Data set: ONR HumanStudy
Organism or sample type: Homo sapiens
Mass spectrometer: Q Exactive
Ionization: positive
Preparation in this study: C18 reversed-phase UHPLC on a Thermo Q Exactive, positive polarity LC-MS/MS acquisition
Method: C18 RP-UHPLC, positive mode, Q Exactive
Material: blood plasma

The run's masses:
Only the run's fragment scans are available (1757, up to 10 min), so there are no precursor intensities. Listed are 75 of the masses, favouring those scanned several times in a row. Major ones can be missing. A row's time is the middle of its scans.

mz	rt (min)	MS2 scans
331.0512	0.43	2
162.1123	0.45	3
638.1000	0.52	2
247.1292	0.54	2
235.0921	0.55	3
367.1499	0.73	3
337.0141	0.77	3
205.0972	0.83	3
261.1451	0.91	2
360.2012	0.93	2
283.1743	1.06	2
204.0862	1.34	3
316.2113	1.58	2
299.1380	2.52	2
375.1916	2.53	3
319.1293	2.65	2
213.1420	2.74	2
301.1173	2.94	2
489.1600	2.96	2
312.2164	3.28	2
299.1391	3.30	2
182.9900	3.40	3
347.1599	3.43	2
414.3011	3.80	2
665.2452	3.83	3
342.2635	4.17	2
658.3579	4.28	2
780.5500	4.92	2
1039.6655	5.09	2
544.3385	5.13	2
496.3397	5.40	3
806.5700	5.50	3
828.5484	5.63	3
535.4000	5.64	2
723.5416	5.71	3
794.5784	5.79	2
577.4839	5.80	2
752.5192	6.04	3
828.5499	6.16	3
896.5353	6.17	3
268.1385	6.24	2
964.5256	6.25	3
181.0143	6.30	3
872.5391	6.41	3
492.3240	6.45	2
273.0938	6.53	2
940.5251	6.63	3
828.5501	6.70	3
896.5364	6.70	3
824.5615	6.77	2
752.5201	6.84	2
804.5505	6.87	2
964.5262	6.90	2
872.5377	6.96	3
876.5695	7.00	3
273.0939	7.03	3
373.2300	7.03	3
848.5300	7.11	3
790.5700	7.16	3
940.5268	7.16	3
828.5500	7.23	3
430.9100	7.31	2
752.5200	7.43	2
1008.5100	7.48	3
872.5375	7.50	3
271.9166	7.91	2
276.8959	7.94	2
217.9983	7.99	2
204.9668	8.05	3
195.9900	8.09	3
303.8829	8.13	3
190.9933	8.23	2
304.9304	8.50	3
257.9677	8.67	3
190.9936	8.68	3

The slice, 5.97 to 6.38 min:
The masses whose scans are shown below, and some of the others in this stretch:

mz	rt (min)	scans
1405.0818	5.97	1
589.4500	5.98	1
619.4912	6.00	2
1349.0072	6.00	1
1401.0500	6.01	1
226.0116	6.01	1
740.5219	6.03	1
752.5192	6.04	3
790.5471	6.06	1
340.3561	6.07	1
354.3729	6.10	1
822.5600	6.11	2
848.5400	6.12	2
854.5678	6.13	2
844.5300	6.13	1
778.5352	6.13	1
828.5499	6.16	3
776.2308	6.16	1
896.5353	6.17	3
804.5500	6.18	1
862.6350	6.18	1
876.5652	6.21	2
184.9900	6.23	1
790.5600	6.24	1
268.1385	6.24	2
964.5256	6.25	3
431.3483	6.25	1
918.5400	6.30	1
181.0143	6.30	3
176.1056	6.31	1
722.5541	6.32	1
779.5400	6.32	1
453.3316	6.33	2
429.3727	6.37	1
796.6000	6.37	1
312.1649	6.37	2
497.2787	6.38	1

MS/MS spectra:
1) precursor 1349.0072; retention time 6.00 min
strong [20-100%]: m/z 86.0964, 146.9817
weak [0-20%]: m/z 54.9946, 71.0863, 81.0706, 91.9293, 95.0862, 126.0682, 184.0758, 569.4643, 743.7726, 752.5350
Small ions: 95.0862 C7H11+, 86.0964 C5H12N+, 81.0706 C6H9+.

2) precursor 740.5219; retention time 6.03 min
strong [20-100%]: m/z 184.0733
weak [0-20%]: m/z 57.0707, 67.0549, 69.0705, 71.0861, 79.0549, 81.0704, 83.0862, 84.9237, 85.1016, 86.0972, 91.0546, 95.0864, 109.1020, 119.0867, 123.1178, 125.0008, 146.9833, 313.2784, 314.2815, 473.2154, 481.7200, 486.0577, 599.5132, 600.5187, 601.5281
Probably PE 36:4, C41H74NO8P, as [M+H]+. Estimated probability 0.86.
Assigned peaks:
  57.0707: C4H9+
  86.0972: C5H12N+
  95.0864: C7H11+
  146.9833: C4H4O4P+
  184.0733: C5H15NO4P+
  313.2784: C22H35N+•
  599.5132: C36H72O4P+

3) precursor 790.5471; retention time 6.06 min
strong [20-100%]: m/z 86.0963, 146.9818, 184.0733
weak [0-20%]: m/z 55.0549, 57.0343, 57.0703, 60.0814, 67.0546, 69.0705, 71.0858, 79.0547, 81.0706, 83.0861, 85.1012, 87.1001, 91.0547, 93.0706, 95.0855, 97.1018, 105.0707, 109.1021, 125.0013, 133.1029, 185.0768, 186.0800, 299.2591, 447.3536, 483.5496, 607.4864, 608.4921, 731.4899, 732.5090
Small ions: 95.0855 C7H11+, 86.0963 C5H12N+, 85.1012 C6H13+, 81.0706 C6H9+, 71.0858 C5H11+, 57.0703 C4H9+, 57.0343 C3H5O+.

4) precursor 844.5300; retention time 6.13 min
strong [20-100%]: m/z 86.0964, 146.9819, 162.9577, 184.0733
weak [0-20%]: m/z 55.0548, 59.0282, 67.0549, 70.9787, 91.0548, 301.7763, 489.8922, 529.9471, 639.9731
Small ions: 91.0548 C7H7+, 86.0964 C5H12N+, 67.0549 C5H7+.

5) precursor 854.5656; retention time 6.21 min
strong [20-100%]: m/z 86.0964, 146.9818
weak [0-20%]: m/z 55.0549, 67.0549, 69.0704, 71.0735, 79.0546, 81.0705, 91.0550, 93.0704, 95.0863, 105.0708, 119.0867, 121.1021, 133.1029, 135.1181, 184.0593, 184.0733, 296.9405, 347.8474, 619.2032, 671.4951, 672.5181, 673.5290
Likely formula C48H82NO8P ([M+Na]+, ion C48H82NNaO8P+). Estimated probability 0.89.
Assigned peaks:
  67.0549: C5H7+
  86.0964: C5H12N+
  91.0550: C7H7+
  95.0863: C7H11+
  146.9818: C2H5NaO4P+

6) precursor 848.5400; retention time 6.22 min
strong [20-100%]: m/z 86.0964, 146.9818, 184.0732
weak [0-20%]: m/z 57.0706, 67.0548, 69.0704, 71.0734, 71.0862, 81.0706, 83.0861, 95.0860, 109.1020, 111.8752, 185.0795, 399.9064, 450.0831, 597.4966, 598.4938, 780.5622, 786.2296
Ion formula probably C45H80NNaO10P+. A better scan would help confirm this. Estimated probability 0.71.
Chance of each structure for C45H80NO10P [M+Na]+:
  CCCCCCCCCCCCCCCCC(=O)OC(COC(=O)CCCC=CCC1C=CC(=O)C1C=CC(O)CCCCC)COP(=O)([O-])OCC[N+](C)(C)C (0.08)
  CCCCCCCCCCCCCCCCC(=O)OCC(COP(=O)([O-])OCC[N+](C)(C)C)OC(=O)CCCC=CCC1C=CC(=O)C1C=CC(O)CCCCC (0.05)
  something else (0.87)
Assigned peaks:
  67.0548: C5H7+
  81.0706: C6H9+
  86.0964: C5H12N+
  95.0860: C7H11+
  146.9818: C2H5NaO4P+

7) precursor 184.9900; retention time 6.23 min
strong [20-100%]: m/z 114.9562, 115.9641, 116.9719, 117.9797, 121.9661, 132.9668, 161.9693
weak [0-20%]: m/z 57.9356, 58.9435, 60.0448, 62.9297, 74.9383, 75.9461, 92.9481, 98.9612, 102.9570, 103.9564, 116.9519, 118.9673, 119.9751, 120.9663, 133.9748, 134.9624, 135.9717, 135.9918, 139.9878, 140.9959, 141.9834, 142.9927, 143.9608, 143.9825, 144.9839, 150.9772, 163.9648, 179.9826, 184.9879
Likely inorganic or metal-containing ion. Estimated probability 0.80.

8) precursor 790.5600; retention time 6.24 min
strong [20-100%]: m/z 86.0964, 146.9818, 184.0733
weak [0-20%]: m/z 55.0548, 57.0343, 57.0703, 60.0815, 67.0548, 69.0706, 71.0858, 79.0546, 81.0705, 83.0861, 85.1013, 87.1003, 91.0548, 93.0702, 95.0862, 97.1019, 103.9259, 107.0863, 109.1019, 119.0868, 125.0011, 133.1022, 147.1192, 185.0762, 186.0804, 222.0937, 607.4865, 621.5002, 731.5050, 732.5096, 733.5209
Small ions: 95.0862 C7H11+, 86.0964 C5H12N+, 85.1013 C6H13+, 81.0705 C6H9+, 71.0858 C5H11+, 67.0548 C5H7+, 57.0703 C4H9+, 57.0343 C3H5O+.

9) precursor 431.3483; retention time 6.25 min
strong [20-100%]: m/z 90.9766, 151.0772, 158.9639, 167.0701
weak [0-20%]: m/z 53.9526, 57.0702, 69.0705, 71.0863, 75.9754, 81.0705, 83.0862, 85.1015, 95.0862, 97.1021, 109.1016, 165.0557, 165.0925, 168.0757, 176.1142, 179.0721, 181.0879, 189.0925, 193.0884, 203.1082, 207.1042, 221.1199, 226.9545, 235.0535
Small ions: 95.0862 C7H11+, 85.1015 C6H13+, 83.0862 C6H11+, 71.0863 C5H11+, 69.0705 C5H9+, 57.0702 C4H9+.

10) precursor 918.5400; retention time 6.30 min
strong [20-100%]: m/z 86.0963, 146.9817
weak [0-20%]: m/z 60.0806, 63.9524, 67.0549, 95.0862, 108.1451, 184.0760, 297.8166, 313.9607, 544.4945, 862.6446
Small ions: 95.0862 C7H11+, 86.0963 C5H12N+, 67.0549 C5H7+.

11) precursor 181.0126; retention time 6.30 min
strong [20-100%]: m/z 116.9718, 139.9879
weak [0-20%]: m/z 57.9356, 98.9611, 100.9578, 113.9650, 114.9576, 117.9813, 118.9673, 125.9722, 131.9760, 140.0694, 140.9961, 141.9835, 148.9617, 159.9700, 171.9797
Likely inorganic or metal-containing ion. Estimated probability 0.80.

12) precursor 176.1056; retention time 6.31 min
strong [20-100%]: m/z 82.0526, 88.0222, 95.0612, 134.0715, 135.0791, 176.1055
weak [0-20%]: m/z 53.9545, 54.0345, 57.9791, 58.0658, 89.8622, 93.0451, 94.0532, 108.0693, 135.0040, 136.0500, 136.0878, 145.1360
Ion formula probably C11H14NO+. A better scan would help confirm this.

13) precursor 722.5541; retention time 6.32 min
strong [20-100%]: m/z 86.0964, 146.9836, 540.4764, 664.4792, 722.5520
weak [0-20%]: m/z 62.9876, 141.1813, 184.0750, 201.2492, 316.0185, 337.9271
Ion formula probably C42H76NO8+.
Assigned peaks:
  86.0964: C5H12N+
  184.0750: C12H10NO+
  540.4764: C36H62NO2+
  664.4792: C38H66NO8+
  722.5520: C42H76NO8+ (precursor)

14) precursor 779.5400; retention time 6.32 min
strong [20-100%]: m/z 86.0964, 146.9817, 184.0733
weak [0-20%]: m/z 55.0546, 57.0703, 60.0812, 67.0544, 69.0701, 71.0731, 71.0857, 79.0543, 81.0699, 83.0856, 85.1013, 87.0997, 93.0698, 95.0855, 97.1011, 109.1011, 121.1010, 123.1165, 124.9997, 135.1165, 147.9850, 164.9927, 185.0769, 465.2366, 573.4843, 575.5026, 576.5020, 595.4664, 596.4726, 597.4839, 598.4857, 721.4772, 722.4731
Probably PC 34:3, C42H78NO8P, as [M+Na]+. What was isolated is the M+1 isotope of that ion. Estimated probability 0.85.

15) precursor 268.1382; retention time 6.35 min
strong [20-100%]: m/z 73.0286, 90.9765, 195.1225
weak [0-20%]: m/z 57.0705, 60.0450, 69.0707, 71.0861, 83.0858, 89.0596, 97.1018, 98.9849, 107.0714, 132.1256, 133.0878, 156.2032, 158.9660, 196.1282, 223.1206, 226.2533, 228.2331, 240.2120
Ion formula probably C10H22NO7+. A better scan would help confirm this. Estimated probability 0.74.
Assigned peaks:
  69.0707: C5H9+
  73.0286: C3H5O2+
  83.0858: C6H11+
  89.0596: C4H9O2+
  195.1225: C8H19O5+

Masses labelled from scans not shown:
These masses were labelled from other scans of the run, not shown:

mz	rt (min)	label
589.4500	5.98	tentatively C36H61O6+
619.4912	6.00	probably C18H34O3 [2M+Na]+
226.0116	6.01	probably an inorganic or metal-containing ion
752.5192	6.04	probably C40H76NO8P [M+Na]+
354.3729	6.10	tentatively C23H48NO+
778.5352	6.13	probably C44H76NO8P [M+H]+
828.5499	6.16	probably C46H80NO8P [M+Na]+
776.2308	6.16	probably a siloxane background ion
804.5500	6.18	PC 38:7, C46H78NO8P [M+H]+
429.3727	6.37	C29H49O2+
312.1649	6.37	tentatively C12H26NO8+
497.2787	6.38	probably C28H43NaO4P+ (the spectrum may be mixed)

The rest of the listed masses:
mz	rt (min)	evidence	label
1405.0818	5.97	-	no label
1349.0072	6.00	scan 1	no label
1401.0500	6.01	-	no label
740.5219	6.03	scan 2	likely PE 36:4, C41H74NO8P [M+H]+
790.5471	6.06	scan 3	no label
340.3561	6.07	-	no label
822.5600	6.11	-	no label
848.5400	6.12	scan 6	tentatively C45H80NNaO10P+
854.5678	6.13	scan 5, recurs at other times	probably C48H82NO8P [M+Na]+ (perhaps background, or a peak's tail)
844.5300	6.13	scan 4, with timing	probably [M+K]+ of the molecule that gives 828.5499 (C46H80NO8P)
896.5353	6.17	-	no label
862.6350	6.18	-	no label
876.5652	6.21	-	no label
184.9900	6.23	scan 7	probably an inorganic or metal-containing ion
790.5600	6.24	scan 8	no label
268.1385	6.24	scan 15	tentatively C10H22NO7+
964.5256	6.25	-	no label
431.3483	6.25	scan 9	no label
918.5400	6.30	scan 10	no label
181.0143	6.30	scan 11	probably an inorganic or metal-containing ion
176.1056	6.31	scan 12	tentatively C11H14NO+
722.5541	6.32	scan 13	tentatively C42H76NO8+
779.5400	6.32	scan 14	perhaps an isotope peak of C42H78NNaO8P+
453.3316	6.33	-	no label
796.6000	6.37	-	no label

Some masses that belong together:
- At 6.16 min, 2 masses probably come from one molecule, C46H80NO8P: 828.5499 [M+Na]+ and 844.5300 [M+K]+.